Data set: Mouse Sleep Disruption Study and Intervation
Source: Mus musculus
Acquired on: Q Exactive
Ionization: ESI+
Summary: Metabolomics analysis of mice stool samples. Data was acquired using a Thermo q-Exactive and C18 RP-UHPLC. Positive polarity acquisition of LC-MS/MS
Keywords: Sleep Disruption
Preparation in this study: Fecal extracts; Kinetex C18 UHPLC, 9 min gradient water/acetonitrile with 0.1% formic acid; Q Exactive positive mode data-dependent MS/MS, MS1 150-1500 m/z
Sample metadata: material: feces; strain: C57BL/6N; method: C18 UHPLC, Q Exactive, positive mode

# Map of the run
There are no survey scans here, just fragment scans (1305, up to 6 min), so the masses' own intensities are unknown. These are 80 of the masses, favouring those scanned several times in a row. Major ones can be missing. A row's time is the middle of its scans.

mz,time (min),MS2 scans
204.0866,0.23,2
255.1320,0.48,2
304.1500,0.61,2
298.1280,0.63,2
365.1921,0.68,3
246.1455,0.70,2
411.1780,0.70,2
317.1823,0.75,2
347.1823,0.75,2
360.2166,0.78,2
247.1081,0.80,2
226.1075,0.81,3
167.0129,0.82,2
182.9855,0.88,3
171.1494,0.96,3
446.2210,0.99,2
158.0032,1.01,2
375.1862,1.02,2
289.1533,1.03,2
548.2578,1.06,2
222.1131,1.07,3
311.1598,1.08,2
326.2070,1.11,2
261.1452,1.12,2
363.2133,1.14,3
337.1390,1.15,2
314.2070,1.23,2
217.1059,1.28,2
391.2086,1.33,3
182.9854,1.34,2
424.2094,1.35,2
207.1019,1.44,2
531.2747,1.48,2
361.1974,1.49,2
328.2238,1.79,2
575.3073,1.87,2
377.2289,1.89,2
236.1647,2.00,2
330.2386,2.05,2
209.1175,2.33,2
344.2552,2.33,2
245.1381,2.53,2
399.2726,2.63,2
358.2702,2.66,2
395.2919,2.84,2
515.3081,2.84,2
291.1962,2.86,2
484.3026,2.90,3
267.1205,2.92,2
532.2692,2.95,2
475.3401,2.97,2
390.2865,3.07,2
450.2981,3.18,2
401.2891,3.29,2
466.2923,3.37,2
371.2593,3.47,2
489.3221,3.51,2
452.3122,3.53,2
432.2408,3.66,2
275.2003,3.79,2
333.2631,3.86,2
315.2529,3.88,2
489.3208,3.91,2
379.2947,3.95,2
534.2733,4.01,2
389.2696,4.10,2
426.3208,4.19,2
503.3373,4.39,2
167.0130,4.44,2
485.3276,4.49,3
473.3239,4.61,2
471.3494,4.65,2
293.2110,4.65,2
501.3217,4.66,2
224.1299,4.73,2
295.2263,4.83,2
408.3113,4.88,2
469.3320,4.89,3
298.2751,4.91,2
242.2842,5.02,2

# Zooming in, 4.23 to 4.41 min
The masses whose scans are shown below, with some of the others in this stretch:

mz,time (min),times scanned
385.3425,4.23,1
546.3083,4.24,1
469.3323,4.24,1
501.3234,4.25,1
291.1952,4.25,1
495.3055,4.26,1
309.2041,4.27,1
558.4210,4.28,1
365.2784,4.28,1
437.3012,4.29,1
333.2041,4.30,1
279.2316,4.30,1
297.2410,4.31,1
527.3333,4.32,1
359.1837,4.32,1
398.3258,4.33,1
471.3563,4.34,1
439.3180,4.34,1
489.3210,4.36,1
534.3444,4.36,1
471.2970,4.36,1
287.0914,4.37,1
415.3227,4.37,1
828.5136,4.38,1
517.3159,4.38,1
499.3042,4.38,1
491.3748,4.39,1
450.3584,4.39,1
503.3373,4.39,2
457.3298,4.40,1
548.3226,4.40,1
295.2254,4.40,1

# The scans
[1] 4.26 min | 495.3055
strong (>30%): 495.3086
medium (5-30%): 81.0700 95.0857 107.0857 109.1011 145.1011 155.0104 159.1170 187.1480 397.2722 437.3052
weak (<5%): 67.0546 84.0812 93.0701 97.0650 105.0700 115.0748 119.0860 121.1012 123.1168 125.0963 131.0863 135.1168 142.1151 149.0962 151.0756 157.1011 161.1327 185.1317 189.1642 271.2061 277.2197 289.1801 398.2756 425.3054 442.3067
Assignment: By mass alone: 159.1170 C12H15+, 109.1011 C8H13+, 107.0857 C8H11+, 95.0857 C7H11+, 81.0700 C6H9+. No confident formula. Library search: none.

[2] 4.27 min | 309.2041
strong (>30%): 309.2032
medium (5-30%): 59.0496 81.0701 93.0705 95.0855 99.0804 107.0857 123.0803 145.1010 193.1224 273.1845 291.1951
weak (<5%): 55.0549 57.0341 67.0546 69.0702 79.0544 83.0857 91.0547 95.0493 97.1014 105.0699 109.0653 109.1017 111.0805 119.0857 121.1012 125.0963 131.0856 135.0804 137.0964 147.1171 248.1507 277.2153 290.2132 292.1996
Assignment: Precursor loses H2O to 291.1951, 2 H2O to 273.1845. By mass alone: 107.0857 C8H11+, 95.0855 C7H11+, 93.0705 C7H9+, 81.0701 C6H9+, 59.0496 C3H7O+. No confident formula. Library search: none.

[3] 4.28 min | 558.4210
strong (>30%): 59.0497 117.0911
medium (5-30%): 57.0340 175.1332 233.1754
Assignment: Peaks explained: 233.1754 C12H25O4+, 175.1332 C9H19O3+, 117.0911 C6H13O2+, 59.0497 C3H7O+, 57.0340 C3H5O+. PPG (9), CC(O)COC(C)COC(C)COC(C)COC(C)COC(C)COC(C)COC(C)COC(C)CO; C27H56O10, [M+NH4]+. No standard was run. Likely class: Organooxygen compounds.
Possible structures for C27H56O10 [M+NH4]+ (probability): PPG (9), CC(O)COC(C)COC(C)COC(C)COC(C)COC(C)COC(C)COC(C)COC(C)CO: 97% | something else: 3%

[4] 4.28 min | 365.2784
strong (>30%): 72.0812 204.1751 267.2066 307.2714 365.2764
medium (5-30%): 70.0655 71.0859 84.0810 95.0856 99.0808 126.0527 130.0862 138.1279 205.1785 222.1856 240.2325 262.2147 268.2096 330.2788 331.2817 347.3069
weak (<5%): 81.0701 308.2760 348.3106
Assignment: Tentatively Lauramidopropyl betaine, CCCCCCCCCCCC(=O)NCCC[N+](C)(C)CC(=O)[O-] or a related isomer (C19H38N2O3, [M+Na]+). Another ion of the same compound would help confirm this.

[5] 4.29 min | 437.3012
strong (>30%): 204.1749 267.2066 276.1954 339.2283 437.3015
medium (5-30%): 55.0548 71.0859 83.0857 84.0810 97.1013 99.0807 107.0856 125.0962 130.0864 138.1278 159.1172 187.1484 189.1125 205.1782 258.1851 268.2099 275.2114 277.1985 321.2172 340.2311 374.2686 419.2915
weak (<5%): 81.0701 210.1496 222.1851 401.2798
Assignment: Precursor loses H2O to 419.2915. Assigned product ions: 276.1954 C17H26NO2+, 267.2066 C15H27N2O2+, 204.1749 C14H22N+. Tentative composition C24H41N2O5+.

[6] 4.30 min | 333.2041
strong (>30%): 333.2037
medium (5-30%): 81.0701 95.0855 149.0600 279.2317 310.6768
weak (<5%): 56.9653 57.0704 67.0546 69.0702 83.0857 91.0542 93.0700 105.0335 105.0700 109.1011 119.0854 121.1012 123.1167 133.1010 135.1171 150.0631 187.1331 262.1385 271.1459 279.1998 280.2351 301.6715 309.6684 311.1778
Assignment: Fragments: 149.0600 C9H9O2+, 81.0701 C6H9+. Likely formula C18H30O4 ([M+Na]+, ion C18H30NaO4+).

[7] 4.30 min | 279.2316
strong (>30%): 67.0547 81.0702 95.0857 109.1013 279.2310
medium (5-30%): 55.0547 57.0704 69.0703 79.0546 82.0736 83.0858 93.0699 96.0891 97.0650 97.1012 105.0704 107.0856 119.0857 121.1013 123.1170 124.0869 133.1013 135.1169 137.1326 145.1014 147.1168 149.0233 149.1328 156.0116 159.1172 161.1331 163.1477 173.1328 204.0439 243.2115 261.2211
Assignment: Fragment formulas: 123.1170 C9H15+, 121.1013 C9H13+, 109.1013 C8H13+, 95.0857 C7H11+, 81.0702 C6H9+, 67.0547 C5H7+. Composition C18H31O2+; not identified further. Likely class: Fatty Acyls.

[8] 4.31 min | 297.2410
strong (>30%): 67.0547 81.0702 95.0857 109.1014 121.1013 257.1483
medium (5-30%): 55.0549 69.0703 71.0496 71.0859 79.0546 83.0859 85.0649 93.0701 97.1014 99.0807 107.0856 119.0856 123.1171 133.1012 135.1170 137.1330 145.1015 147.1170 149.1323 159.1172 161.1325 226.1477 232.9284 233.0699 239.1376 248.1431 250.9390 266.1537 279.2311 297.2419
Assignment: Precursor loses H2O to 279.2311. Peaks explained: 109.1014 C8H13+, 95.0857 C7H11+, 81.0702 C6H9+. A weak lead: FA 18:1;O2, C18H34O4, [M+H-H2O]+.

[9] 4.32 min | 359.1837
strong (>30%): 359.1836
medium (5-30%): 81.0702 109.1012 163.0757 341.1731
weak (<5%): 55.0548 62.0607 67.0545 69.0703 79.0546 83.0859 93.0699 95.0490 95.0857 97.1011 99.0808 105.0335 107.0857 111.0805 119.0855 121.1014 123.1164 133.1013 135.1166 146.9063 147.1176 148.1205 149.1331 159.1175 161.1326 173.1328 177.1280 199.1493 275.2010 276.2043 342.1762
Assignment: Precursor loses H2O to 341.1731. Peaks explained: 341.1731 C19H26NaO4+, 163.0757 C10H11O2+. Likely formula C19H28O5 ([M+Na]+, ion C19H28NaO5+).

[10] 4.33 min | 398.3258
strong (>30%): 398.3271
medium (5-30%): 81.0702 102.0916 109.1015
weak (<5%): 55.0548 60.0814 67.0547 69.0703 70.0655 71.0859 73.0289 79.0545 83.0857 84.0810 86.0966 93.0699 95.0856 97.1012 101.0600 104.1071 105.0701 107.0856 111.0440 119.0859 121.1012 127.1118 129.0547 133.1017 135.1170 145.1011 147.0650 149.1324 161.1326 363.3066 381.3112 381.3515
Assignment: Composition C23H44NO4+; not identified further. This scan alone may not settle the call.

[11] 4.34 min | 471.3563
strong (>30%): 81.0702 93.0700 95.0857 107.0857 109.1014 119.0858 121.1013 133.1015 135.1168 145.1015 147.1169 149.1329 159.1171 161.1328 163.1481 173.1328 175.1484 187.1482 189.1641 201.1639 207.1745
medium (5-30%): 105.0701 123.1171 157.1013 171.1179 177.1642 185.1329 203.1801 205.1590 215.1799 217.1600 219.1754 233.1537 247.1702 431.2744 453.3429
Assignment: Fragment formulas: 189.1641 C14H21+, 109.1014 C8H13+, 95.0857 C7H11+. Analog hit: a known compound | CC(CCCNc1ccc(O)cc1)C1CCC2C3CC(O)C4CC(O)CCC4(C)C3CCC12C | [M+H]+ | delta +0.9952 | +N -CH. Formula C29H46N2O3, [M+H]+. The formula is firmer than the structure.

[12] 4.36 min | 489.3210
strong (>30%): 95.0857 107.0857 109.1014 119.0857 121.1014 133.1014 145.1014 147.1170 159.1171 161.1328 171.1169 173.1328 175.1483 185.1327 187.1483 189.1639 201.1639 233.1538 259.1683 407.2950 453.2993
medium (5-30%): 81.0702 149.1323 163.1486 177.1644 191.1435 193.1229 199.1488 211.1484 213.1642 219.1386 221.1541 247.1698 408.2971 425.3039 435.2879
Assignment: Assigned product ions: 407.2950 C28H39O2+, 187.1483 C14H19+. Likely formula C29H44O6 ([M+H]+, ion C29H45O6+).
Possible structures for C29H44O6 [M+H]+ (probability): CC1(C)CCC2(C(=O)O)CCC3=C(CCC4C3(C)CCC3C4(C)CC(O)C(O)C3(C)C(=O)O)C2C1: 27% | something else: 73%

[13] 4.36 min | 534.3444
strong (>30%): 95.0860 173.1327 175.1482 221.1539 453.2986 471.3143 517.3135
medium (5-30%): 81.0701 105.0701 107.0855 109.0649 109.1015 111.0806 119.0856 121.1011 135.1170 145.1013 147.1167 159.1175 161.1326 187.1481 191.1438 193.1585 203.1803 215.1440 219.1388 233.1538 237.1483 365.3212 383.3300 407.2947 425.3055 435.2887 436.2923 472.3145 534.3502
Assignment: Fragment formulas: 471.3143 C29H43O5+, 175.1482 C13H19+, 173.1327 C13H17+, 95.0860 C7H11+. Likely formula C30H44O7 ([M+NH4]+, ion C30H48NO7+).

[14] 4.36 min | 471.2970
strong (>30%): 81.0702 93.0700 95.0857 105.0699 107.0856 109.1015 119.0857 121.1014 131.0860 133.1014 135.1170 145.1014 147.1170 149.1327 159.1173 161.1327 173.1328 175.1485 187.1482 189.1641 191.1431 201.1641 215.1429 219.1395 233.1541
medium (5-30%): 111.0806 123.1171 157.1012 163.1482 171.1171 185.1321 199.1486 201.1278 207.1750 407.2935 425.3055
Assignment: Peaks explained: 187.1482 C14H19+, 173.1328 C13H17+, 159.1173 C12H15+, 95.0857 C7H11+. Best formula C25H42O8 as [M+H]+; not identified further.

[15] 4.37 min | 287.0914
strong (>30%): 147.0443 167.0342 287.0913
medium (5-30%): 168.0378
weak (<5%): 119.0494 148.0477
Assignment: Fragments: 167.0342 C8H7O4+, 147.0443 C9H7O2+, 119.0494 C8H7O+. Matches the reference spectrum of Sakuranetin. Formula C16H14O5, ion [M+H]+, structure COc1cc(O)c2c(c1)OC(c1ccc(O)cc1)CC2=O. Belongs to Phenylpropanoids and polyketides > Flavonoids.

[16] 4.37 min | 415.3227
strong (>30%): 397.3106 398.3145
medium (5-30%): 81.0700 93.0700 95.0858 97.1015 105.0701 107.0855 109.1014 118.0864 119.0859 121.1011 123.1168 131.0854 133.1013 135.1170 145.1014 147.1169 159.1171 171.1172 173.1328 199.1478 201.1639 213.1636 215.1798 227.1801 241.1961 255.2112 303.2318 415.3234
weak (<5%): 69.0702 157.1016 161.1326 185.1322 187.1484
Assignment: Composition C27H43O3+; not identified further. Likely class: Steroids and steroid derivatives.

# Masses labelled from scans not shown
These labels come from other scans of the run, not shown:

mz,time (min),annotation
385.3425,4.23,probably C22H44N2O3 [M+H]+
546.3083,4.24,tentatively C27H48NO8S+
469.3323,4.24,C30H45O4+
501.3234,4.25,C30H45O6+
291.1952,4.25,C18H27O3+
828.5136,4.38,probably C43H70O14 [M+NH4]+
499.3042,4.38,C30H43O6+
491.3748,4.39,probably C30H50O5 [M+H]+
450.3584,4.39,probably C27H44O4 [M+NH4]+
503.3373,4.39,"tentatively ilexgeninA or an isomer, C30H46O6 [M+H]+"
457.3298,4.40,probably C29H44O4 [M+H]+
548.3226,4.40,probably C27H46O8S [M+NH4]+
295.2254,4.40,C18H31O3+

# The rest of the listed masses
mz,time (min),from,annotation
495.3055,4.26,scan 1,unknown
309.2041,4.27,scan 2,unknown
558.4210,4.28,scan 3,"PPG (9), C27H56O10 [M+NH4]+, usually a lab contaminant"
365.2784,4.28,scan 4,"tentatively Lauramidopropyl betaine or an isomer, C19H38N2O3 [M+Na]+, usually a lab contaminant"
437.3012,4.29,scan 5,tentatively C24H41N2O5+
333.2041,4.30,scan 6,probably C18H30O4 [M+Na]+
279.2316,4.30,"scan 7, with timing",probably [M+H-2H2O]+ of the molecule that gives 297.2410 (tentatively FA 18:1;O2)
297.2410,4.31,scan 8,"tentatively FA 18:1;O2, C18H34O4 [M+H-H2O]+"
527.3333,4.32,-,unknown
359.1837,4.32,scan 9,probably C19H28O5 [M+Na]+
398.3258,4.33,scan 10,probably C23H44NO4+
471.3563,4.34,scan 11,probably C29H46N2O3 [M+H]+
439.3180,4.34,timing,probably [M+H-H2O]+ of the molecule that gives 457.3298 (C29H44O4)
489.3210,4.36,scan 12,probably C29H44O6 [M+H]+
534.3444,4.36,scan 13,probably C30H44O7 [M+NH4]+
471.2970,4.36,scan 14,probably C25H42O8 [M+H]+
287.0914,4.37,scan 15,"putatively Sakuranetin, C16H14O5 [M+H]+"
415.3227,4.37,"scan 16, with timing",probably [M+H-H2O]+ of the molecule that gives 450.3584 (C27H44O4)
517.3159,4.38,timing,probably [M+H]+ of the molecule that gives 534.3444 (C30H44O7)

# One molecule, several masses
- At 4.31 min, 2 masses probably come from one molecule, tentatively FA 18:1;O2 (C18H34O4): 297.2410 [M+H-H2O]+ and 279.2316 [M+H-2H2O]+.
- At 4.36 min, 2 masses probably come from one molecule, C30H44O7: 534.3444 [M+NH4]+ and 517.3159 [M+H]+.
- At 4.39 min, 2 masses probably come from one molecule, C27H44O4: 450.3584 [M+NH4]+ and 415.3227 [M+H-H2O]+.
- At 4.40 min, 2 masses probably come from one molecule, C29H44O4: 457.3298 [M+H]+ and 439.3180 [M+H-H2O]+.